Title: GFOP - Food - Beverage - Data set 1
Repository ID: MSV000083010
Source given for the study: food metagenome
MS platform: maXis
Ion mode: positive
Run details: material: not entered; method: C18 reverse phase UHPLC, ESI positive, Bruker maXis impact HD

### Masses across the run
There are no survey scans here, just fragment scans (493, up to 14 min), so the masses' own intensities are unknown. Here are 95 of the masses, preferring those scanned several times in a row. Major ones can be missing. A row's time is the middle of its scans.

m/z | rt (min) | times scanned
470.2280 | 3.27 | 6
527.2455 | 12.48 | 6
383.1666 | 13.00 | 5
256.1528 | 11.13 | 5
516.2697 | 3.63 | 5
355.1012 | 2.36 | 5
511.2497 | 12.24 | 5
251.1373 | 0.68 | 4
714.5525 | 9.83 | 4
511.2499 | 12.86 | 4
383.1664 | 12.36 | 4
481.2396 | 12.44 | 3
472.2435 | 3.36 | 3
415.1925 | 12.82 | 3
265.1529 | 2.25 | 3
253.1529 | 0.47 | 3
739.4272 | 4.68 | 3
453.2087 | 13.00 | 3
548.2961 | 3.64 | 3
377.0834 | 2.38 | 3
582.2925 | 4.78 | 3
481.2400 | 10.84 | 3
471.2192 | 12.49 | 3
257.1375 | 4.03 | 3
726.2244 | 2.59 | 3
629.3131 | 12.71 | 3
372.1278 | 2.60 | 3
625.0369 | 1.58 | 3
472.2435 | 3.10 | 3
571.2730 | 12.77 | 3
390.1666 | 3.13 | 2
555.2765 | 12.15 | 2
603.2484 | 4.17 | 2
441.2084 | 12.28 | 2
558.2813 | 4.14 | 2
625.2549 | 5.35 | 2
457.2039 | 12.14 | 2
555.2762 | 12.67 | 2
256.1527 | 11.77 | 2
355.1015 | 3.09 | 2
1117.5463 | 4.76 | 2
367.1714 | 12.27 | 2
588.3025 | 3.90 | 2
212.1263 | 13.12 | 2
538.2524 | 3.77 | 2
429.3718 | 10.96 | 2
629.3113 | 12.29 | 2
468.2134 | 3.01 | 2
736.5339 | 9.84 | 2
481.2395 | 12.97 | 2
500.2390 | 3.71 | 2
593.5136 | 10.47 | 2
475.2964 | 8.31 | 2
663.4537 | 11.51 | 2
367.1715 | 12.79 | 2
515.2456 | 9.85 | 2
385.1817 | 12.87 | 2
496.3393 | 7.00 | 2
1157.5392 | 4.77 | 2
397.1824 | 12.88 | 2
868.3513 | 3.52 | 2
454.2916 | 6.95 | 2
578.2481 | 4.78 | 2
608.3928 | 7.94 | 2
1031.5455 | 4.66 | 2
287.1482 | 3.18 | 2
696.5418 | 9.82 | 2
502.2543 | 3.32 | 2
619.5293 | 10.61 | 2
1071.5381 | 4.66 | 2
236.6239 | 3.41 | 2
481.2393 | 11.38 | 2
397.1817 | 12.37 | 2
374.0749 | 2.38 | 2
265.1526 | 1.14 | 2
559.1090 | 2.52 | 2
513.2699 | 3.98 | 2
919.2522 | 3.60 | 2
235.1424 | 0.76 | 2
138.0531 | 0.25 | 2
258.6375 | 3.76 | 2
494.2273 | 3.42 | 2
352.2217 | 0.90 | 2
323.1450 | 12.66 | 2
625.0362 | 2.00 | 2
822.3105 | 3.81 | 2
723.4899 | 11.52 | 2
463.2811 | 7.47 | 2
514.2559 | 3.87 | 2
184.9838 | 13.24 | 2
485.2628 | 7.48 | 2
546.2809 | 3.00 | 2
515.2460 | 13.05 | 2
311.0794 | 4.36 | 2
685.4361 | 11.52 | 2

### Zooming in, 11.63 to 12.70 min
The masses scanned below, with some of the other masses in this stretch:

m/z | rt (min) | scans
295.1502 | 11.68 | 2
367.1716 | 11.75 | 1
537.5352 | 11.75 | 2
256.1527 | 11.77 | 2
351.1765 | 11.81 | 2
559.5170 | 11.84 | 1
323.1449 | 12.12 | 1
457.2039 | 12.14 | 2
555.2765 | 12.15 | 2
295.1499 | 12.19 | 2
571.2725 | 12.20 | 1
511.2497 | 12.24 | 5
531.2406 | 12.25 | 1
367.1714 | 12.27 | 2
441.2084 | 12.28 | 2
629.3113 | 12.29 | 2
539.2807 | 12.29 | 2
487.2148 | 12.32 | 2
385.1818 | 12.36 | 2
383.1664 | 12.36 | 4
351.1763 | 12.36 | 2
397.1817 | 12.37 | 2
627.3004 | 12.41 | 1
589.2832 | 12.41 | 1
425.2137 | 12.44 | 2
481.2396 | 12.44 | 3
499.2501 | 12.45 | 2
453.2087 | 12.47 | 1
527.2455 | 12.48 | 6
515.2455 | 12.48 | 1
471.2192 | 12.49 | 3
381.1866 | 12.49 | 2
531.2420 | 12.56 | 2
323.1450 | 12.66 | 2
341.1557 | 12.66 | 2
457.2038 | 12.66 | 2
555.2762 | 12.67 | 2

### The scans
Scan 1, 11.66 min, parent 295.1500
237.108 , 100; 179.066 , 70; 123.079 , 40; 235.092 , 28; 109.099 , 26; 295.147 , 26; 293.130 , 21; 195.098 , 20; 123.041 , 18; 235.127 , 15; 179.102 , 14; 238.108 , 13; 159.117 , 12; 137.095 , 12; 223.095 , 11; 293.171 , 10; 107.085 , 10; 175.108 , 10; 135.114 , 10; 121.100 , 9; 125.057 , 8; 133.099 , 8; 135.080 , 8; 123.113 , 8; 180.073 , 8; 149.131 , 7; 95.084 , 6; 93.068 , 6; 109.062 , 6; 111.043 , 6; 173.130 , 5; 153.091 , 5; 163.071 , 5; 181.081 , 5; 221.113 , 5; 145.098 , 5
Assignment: Ion formula probably C14H24NaO5+. This scan alone may not settle the call.
Peak assignments: 295.147 = C14H24NaO5+ (precursor); 235.127 = C12H20NaO3+ (C2H4O2 lost); 235.092 = C11H16NaO4+ (C3H8O lost); 179.102 = C9H16NaO2+; 179.066 = C8H12NaO3+; 163.071 = C8H12NaO2+; 159.117 = C12H15+; 153.091 = C9H13O2+; 149.131 = C11H17+; 137.095 = C9H13O+; 135.080 = C9H11O+; 123.079 = C8H11O+; 121.100 = C9H13+; 111.043 = C6H7O2+; 107.085 = C8H11+

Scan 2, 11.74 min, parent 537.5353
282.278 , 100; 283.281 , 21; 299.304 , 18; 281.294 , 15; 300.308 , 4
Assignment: Tentatively N-[2-(hexadecanoylamino)ethyl]hexadecanamide, CCCCCCCCCCCCCCCC(=O)NCCNC(=O)CCCCCCCCCCCCCCC or a related isomer (C34H68N2O2, [M+H]+).
Peak assignments: 299.304 = C18H39N2O+; 282.278 = C18H36NO+; 281.294 = C18H37N2+

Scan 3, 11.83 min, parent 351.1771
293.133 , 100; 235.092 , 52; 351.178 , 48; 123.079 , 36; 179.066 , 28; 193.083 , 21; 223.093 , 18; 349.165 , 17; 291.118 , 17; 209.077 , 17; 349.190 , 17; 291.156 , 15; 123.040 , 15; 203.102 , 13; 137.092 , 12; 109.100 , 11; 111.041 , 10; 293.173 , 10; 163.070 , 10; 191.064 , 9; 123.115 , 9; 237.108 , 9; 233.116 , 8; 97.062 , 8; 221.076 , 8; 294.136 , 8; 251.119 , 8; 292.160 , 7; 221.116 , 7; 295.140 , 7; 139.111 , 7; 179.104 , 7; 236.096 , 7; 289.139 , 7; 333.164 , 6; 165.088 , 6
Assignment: Ion formula probably C17H28NaO6+.
Peak assignments: 351.178 = C17H28NaO6+ (precursor); 333.164 = C17H26NaO5+ (H2O lost); 291.118 = C14H20NaO5+ (C3H8O lost); 235.092 = C11H16NaO4+; 233.116 = C14H17O3+; 221.116 = C13H17O3+; 221.076 = C10H14NaO4+; 203.102 = C11H16NaO2+; 191.064 = C9H12NaO3+; 179.066 = C8H12NaO3+; 163.070 = C8H12NaO2+; 139.111 = C9H15O+; 137.092 = C7H14NaO+

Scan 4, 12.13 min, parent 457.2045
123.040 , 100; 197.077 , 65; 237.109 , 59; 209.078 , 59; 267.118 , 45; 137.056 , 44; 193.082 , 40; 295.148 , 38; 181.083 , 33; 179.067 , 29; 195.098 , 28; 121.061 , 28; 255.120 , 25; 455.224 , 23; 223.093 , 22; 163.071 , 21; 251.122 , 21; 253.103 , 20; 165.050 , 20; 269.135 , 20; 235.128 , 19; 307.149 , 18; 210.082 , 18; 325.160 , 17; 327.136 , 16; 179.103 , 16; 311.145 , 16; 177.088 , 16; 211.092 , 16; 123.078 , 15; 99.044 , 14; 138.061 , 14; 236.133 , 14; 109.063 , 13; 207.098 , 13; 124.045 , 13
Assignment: Likely formula C20H34O10 ([M+Na]+, ion C20H34NaO10+). This scan alone may not settle the call.
Peak assignments: 327.136 = C14H24NaO7+; 325.160 = C15H26NaO6+; 295.148 = C14H24NaO5+; 211.092 = C9H16NaO4+; 165.050 = C7H10NaO3+; 163.071 = C8H12NaO2+; 137.056 = C6H10NaO2+; 121.061 = C6H10NaO+; 99.044 = C5H7O2+

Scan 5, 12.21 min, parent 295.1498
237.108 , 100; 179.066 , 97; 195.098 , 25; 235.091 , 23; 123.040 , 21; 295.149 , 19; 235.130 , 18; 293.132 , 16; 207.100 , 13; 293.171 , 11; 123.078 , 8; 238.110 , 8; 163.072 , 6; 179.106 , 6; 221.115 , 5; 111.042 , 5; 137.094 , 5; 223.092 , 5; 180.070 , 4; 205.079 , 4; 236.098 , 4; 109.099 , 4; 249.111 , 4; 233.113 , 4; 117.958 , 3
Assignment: Ion formula probably C14H24NaO5+.
Peak assignments: 295.149 = C14H24NaO5+ (precursor); 235.091 = C11H16NaO4+ (C3H8O lost); 205.079 = C10H14NaO3+ (C4H10O2 lost); 179.106 = C11H15O2+; 179.066 = C8H12NaO3+; 163.072 = C8H12NaO2+
Chance of each structure for C14H24O5 [M+Na]+: 1,2-bis[(4S)-2,2-dimethyl-1,3-dioxolan-4-yl]but-3-en-2-ol, C=CC(O)(CC1COC(C)(C)O1)C1COC(C)(C)O1 (16%); other (84%)

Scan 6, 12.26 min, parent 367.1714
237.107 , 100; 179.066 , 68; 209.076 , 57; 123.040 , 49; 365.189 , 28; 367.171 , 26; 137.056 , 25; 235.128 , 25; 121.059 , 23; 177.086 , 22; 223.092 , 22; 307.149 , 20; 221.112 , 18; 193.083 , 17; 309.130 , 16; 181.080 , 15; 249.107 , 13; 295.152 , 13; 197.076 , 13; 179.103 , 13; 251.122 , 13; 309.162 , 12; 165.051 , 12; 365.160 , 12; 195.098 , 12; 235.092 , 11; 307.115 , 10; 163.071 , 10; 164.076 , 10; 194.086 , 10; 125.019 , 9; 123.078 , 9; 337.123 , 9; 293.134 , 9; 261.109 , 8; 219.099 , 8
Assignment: Ion formula probably C17H28NaO7+. The call may need more than this one scan.
Peak assignments: 367.171 = C17H28NaO7+ (precursor); 337.123 = C15H22NaO7+ (C2H6 lost); 309.162 = C15H26NaO5+ (C2H2O2 lost); 307.149 = C15H24NaO5+ (C2H4O2 lost); 307.115 = C14H20NaO6+ (C3H8O lost); 235.128 = C12H20NaO3+; 235.092 = C11H16NaO4+; 221.112 = C11H18NaO3+; 219.099 = C11H16NaO3+; 197.076 = C8H14NaO4+; 179.066 = C8H12NaO3+; 177.086 = C9H14NaO2+; 165.051 = C7H10NaO3+; 163.071 = C8H12NaO2+; 137.056 = C6H10NaO2+; 125.019 = C4H6NaO3+; 121.059 = C6H10NaO+

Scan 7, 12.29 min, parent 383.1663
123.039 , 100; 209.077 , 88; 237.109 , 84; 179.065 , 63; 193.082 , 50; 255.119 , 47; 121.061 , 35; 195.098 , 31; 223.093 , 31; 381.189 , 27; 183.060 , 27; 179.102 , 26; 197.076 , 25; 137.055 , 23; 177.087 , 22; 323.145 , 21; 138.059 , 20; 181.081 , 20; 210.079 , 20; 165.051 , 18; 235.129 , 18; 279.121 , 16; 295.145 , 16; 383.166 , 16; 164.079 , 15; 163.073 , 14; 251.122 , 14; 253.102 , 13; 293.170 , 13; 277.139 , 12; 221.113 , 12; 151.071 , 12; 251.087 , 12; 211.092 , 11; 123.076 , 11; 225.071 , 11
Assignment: Likely formula C17H28O8 ([M+Na]+, ion C17H28NaO8+).
Peak assignments: 383.166 = C17H28NaO8+ (precursor); 251.122 = C12H20NaO4+; 251.087 = C11H16NaO5+; 225.071 = C9H14NaO5+; 221.113 = C11H18NaO3+; 211.092 = C9H16NaO4+; 197.076 = C8H14NaO4+; 193.082 = C9H14NaO3+; 183.060 = C7H12NaO4+; 179.102 = C9H16NaO2+; 179.065 = C8H12NaO3+; 177.087 = C9H14NaO2+; 165.051 = C7H10NaO3+; 163.073 = C10H11O2+; 151.071 = C7H12NaO2+; 137.055 = C6H10NaO2+; 123.076 = C6H12NaO+; 121.061 = C6H10NaO+

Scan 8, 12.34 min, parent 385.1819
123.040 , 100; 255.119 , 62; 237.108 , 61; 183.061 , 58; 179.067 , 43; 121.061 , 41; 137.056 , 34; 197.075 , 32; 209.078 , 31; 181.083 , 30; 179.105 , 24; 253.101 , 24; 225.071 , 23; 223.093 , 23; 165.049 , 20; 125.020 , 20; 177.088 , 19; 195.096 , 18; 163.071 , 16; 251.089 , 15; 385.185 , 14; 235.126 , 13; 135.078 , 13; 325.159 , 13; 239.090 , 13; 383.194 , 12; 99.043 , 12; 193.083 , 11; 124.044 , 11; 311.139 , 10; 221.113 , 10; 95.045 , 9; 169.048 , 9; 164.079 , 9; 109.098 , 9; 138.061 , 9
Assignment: Ion formula probably C17H30NaO8+.
Peak assignments: 325.159 = C15H26NaO6+ (C2H4O2 lost); 253.101 = C11H18NaO5+; 251.089 = C11H16NaO5+; 235.126 = C12H20NaO3+; 225.071 = C9H14NaO5+; 223.093 = C10H16NaO4+; 221.113 = C11H18NaO3+; 197.075 = C8H14NaO4+; 195.096 = C9H16NaO3+; 179.105 = C11H15O2+; 169.048 = C8H9O4+; 165.049 = C7H10NaO3+; 163.071 = C8H12NaO2+; 137.056 = C6H10NaO2+; 125.020 = C4H6NaO3+; 121.061 = C6H10NaO+; 99.043 = C5H7O2+; 95.045 = C4H8NaO+

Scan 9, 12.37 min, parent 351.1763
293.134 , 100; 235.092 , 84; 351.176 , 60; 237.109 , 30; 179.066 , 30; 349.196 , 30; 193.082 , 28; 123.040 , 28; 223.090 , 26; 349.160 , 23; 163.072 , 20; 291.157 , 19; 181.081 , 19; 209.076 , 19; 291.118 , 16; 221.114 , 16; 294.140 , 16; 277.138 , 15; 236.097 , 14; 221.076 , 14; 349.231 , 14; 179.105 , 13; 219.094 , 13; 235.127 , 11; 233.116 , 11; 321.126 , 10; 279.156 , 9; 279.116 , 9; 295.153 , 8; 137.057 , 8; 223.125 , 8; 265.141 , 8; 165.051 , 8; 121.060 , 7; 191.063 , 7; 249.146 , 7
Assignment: Likely formula C17H28O6 ([M+Na]+, ion C17H28NaO6+). This scan alone may not settle the call.
Peak assignments: 351.176 = C17H28NaO6+ (precursor); 321.126 = C15H22NaO6+ (C2H6 lost); 295.153 = C16H23O5+; 291.118 = C14H20NaO5+ (C3H8O lost); 279.116 = C13H20NaO5+ (C4H8O lost); 235.127 = C12H20NaO3+; 235.092 = C11H16NaO4+; 233.116 = C14H17O3+; 223.090 = C10H16NaO4+; 221.076 = C10H14NaO4+; 179.105 = C11H15O2+; 179.066 = C8H12NaO3+; 165.051 = C7H10NaO3+; 121.060 = C6H10NaO+

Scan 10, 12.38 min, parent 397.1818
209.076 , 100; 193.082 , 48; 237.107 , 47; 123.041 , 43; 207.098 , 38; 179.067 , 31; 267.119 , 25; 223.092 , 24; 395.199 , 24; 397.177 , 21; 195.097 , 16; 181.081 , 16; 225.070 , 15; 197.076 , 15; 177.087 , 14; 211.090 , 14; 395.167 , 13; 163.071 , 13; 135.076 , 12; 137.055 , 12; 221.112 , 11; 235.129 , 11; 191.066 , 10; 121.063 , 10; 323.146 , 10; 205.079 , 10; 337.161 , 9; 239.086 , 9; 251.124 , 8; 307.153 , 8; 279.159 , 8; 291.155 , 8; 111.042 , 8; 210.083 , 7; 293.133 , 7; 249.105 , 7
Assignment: Likely formula C18H30O8 ([M+Na]+, ion C18H30NaO8+).
Peak assignments: 397.177 = C18H30NaO8+ (precursor); 307.153 = C17H23O5+; 279.159 = C16H23O4+; 251.124 = C12H20NaO4+; 249.105 = C12H18NaO4+; 235.129 = C12H20NaO3+; 225.070 = C9H14NaO5+; 211.090 = C9H16NaO4+; 205.079 = C10H14NaO3+; 197.076 = C8H14NaO4+; 177.087 = C9H14NaO2+; 163.071 = C8H12NaO2+; 137.055 = C6H10NaO2+; 135.076 = C7H12NaO+; 121.063 = C8H9O+

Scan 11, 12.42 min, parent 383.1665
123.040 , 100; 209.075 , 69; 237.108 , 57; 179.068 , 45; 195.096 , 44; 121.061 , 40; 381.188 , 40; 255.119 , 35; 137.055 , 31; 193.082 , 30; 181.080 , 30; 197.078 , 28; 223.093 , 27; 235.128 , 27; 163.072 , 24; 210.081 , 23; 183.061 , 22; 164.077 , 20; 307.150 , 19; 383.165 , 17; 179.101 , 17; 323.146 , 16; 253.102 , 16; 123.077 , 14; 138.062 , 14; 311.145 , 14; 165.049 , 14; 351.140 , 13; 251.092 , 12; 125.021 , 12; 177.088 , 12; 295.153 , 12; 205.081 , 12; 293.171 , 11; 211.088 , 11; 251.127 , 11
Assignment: Likely formula C17H28O8 ([M+Na]+, ion C17H28NaO8+).
Peak assignments: 383.165 = C17H28NaO8+ (precursor); 351.140 = C16H24NaO7+ (CH4O lost); 295.153 = C16H23O5+; 251.127 = C14H19O4+; 205.081 = C10H14NaO3+; 195.096 = C9H16NaO3+; 179.101 = C9H16NaO2+; 165.049 = C7H10NaO3+; 137.055 = C6H10NaO2+; 123.077 = C6H12NaO+; 121.061 = C6H10NaO+

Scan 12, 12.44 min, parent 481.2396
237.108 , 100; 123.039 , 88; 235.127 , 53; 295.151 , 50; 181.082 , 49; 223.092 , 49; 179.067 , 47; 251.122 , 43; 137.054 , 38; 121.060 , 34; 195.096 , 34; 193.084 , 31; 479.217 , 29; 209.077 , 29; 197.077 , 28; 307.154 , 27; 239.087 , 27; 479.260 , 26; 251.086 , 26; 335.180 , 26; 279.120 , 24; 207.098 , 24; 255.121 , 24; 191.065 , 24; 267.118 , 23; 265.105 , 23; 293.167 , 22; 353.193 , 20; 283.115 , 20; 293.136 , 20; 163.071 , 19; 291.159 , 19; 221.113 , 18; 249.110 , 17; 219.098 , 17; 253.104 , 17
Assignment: Likely formula C23H38O9 ([M+Na]+, ion C23H38NaO9+). This scan alone may not settle the call.
Peak assignments: 335.180 = C17H28NaO5+; 307.154 = C17H23O5+; 293.167 = C15H26NaO4+; 291.159 = C17H23O4+; 235.127 = C12H20NaO3+; 195.096 = C9H16NaO3+; 193.084 = C11H13O3+; 191.065 = C9H12NaO3+; 163.071 = C8H12NaO2+; 137.054 = C6H10NaO2+; 121.060 = C6H10NaO+

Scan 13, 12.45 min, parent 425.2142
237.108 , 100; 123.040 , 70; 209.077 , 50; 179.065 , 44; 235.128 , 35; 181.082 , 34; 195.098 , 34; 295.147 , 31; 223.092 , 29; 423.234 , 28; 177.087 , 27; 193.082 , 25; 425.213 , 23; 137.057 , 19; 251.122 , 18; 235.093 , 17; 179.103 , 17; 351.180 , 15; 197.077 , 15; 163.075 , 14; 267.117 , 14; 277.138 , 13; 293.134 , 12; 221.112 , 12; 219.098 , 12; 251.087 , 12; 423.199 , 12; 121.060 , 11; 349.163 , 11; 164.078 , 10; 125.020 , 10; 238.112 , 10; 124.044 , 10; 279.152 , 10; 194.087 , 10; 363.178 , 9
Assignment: Likely formula C20H34O8 ([M+Na]+, ion C20H34NaO8+).
Peak assignments: 425.213 = C20H34NaO8+ (precursor); 351.180 = C19H27O6+; 295.147 = C14H24NaO5+; 293.134 = C14H22NaO5+; 279.152 = C14H24NaO4+; 277.138 = C14H22NaO4+; 251.087 = C11H16NaO5+; 235.093 = C11H16NaO4+; 221.112 = C11H18NaO3+; 179.103 = C9H16NaO2+; 179.065 = C8H12NaO3+; 163.075 = C10H11O2+; 125.020 = C4H6NaO3+; 121.060 = C6H10NaO+

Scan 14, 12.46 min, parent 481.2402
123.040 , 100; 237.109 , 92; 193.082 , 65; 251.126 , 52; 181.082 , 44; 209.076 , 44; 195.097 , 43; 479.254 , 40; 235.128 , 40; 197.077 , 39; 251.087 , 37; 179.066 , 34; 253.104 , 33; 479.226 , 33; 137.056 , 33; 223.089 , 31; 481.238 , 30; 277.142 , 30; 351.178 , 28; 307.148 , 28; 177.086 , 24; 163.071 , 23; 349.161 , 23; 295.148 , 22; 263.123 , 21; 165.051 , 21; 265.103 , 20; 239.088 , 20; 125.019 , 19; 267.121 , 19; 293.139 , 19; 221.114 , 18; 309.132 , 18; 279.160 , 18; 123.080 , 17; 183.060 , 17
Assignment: Likely formula C23H38O9 ([M+Na]+, ion C23H38NaO9+). This scan alone may not settle the call.
Peak assignments: 481.238 = C23H38NaO9+ (precursor); 349.161 = C17H26NaO6+; 309.132 = C16H21O6+; 293.139 = C16H21O5+; 277.142 = C16H21O4+; 267.121 = C14H19O5+; 251.126 = C14H19O4+; 223.089 = C10H16NaO4+; 195.097 = C9H16NaO3+; 183.060 = C7H12NaO4+; 177.086 = C9H14NaO2+; 165.051 = C7H10NaO3+; 163.071 = C8H12NaO2+; 137.056 = C6H10NaO2+; 125.019 = C4H6NaO3+; 123.080 = C8H11O+

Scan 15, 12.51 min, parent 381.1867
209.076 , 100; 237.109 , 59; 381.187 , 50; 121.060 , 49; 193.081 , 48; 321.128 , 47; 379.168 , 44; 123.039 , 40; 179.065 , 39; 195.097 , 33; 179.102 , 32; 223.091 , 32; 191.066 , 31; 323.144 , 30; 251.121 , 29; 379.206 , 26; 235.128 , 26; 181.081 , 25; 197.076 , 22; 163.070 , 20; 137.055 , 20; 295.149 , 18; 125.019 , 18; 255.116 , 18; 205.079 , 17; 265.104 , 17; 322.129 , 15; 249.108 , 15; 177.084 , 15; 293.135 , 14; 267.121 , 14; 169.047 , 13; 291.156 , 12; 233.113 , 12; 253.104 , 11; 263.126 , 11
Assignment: Ion formula probably C18H30NaO7+. This scan alone may not settle the call.
Peak assignments: 381.187 = C18H30NaO7+ (precursor); 321.128 = C15H22NaO6+ (C3H8O lost); 265.104 = C12H18NaO5+; 255.116 = C11H20NaO5+; 251.121 = C12H20NaO4+; 249.108 = C12H18NaO4+; 235.128 = C12H20NaO3+; 233.113 = C12H18NaO3+; 223.091 = C10H16NaO4+; 205.079 = C10H14NaO3+; 197.076 = C8H14NaO4+; 195.097 = C9H16NaO3+; 193.081 = C9H14NaO3+; 191.066 = C9H12NaO3+; 179.102 = C9H16NaO2+; 179.065 = C8H12NaO3+; 163.070 = C8H12NaO2+; 137.055 = C6H10NaO2+; 125.019 = C4H6NaO3+; 121.060 = C6H10NaO+

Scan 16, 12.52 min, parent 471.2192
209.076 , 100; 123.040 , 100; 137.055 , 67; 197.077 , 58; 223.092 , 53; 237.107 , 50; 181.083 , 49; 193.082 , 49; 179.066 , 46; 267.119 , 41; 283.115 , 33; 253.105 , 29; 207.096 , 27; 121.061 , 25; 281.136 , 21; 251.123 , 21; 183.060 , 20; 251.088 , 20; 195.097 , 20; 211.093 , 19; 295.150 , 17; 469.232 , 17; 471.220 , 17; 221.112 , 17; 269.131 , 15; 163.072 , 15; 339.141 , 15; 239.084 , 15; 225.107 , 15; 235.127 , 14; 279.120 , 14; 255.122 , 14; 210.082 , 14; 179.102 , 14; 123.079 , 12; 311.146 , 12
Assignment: Ion formula probably C21H36NaO10+. Another ion of the same compound would help confirm this.
Peak assignments: 471.220 = C21H36NaO10+ (precursor); 339.141 = C15H24NaO7+; 279.120 = C13H20NaO5+; 269.131 = C12H22NaO5+; 255.122 = C13H19O5+; 235.127 = C12H20NaO3+; 225.107 = C10H18NaO4+; 221.112 = C11H18NaO3+; 207.096 = C10H16NaO3+; 183.060 = C7H12NaO4+; 179.102 = C9H16NaO2+; 179.066 = C8H12NaO3+; 163.072 = C8H12NaO2+; 137.055 = C6H10NaO2+; 123.079 = C8H11O+; 121.061 = C6H10NaO+

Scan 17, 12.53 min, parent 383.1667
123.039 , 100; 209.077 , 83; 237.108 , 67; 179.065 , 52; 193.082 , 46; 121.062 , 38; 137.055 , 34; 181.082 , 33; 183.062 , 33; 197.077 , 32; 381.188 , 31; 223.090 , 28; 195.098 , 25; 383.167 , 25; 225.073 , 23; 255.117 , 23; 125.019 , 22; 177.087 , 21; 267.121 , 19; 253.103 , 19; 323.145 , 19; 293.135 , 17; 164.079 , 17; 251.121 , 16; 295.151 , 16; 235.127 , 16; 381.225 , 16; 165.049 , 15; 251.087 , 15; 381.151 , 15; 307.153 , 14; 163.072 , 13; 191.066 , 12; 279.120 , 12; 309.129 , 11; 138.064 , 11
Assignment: Likely formula C17H28O8 ([M+Na]+, ion C17H28NaO8+).
Peak assignments: 383.167 = C17H28NaO8+ (precursor); 307.153 = C17H23O5+; 255.117 = C11H20NaO5+; 251.121 = C12H20NaO4+; 251.087 = C11H16NaO5+; 235.127 = C12H20NaO3+; 223.090 = C10H16NaO4+; 191.066 = C9H12NaO3+; 179.065 = C8H12NaO3+; 177.087 = C9H14NaO2+; 165.049 = C7H10NaO3+; 163.072 = C8H12NaO2+; 137.055 = C6H10NaO2+; 125.019 = C4H6NaO3+; 121.062 = C6H10NaO+

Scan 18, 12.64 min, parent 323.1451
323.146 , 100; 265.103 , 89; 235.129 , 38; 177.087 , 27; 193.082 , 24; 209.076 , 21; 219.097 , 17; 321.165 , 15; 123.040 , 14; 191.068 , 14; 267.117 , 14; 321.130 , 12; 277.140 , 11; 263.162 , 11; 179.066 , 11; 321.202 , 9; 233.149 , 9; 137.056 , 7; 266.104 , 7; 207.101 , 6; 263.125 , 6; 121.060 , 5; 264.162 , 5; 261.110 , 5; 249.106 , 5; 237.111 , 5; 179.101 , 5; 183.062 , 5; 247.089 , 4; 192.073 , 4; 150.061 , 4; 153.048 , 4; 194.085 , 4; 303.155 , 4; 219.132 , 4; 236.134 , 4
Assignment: Likely formula C15H24O6 ([M+Na]+, ion C15H24NaO6+).
Peak assignments: 323.146 = C15H24NaO6+ (precursor); 277.140 = C14H22NaO4+ (CH2O2 lost); 249.106 = C12H18NaO4+ (C3H6O2 lost); 247.089 = C12H16NaO4+ (C3H8O2 lost); 219.132 = C12H20NaO2+; 207.101 = C12H15O3+; 191.068 = C9H12NaO3+; 179.101 = C9H16NaO2+; 179.066 = C8H12NaO3+; 177.087 = C9H14NaO2+; 137.056 = C6H10NaO2+; 121.060 = C6H10NaO+

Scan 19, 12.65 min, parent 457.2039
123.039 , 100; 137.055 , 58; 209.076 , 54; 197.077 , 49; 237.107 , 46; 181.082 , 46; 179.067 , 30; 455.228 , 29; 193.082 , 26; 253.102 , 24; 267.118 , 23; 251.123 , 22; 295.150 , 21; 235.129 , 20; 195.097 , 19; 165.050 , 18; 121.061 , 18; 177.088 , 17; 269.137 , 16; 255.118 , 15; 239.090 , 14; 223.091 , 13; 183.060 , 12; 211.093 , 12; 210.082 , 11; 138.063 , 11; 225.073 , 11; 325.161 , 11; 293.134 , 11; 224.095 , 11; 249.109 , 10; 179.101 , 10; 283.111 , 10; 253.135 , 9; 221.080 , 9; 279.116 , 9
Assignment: Likely formula C20H34O10 ([M+Na]+, ion C20H34NaO10+). This scan alone may not settle the call.
Peak assignments: 293.134 = C14H22NaO5+; 283.111 = C12H20NaO6+; 279.116 = C13H20NaO5+; 269.137 = C14H21O5+; 239.090 = C12H15O5+; 223.091 = C10H16NaO4+; 221.080 = C12H13O4+; 195.097 = C9H16NaO3+; 183.060 = C7H12NaO4+; 179.101 = C9H16NaO2+; 165.050 = C7H10NaO3+; 137.055 = C6H10NaO2+; 121.061 = C6H10NaO+

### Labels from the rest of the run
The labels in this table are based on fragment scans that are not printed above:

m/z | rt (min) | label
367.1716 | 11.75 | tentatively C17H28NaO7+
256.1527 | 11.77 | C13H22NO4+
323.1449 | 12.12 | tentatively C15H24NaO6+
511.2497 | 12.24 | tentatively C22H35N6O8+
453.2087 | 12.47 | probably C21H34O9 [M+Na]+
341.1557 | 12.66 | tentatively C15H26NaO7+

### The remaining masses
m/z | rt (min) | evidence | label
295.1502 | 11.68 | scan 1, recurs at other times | tentatively C14H24NaO5+ (perhaps background, or a peak's tail)
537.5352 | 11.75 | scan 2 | tentatively N-[2-(hexadecanoylamino)ethyl]hexadecanamide or an isomer, C34H68N2O2 [M+H]+, usually a lab contaminant
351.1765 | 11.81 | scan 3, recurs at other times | tentatively C17H28NaO6+ (perhaps background, or a peak's tail)
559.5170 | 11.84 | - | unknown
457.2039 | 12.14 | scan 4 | probably C20H34O10 [M+Na]+
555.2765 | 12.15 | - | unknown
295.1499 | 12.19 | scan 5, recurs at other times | tentatively C14H24NaO5+ (perhaps background, or a peak's tail)
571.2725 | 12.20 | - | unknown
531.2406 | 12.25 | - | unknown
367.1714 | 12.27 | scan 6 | tentatively C17H28NaO7+
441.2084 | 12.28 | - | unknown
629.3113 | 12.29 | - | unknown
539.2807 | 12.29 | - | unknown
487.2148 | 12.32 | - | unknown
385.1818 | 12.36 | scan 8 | tentatively C17H30NaO8+
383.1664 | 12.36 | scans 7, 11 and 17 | probably C17H28O8 [M+Na]+
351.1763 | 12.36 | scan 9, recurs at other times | probably C17H28O6 [M+Na]+ (perhaps background, or a peak's tail)
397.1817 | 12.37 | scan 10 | probably C18H30O8 [M+Na]+
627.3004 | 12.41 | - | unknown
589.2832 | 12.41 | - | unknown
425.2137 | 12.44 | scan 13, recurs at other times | probably C20H34O8 [M+Na]+ (perhaps background, or a peak's tail)
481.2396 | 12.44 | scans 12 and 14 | probably C23H38O9 [M+Na]+
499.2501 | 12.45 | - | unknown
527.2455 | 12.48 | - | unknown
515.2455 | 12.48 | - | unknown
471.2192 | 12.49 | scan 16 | tentatively C21H36NaO10+
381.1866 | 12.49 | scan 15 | tentatively C18H30NaO7+
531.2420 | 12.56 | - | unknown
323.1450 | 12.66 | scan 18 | probably C15H24O6 [M+Na]+
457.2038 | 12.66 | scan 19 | probably C20H34O10 [M+Na]+
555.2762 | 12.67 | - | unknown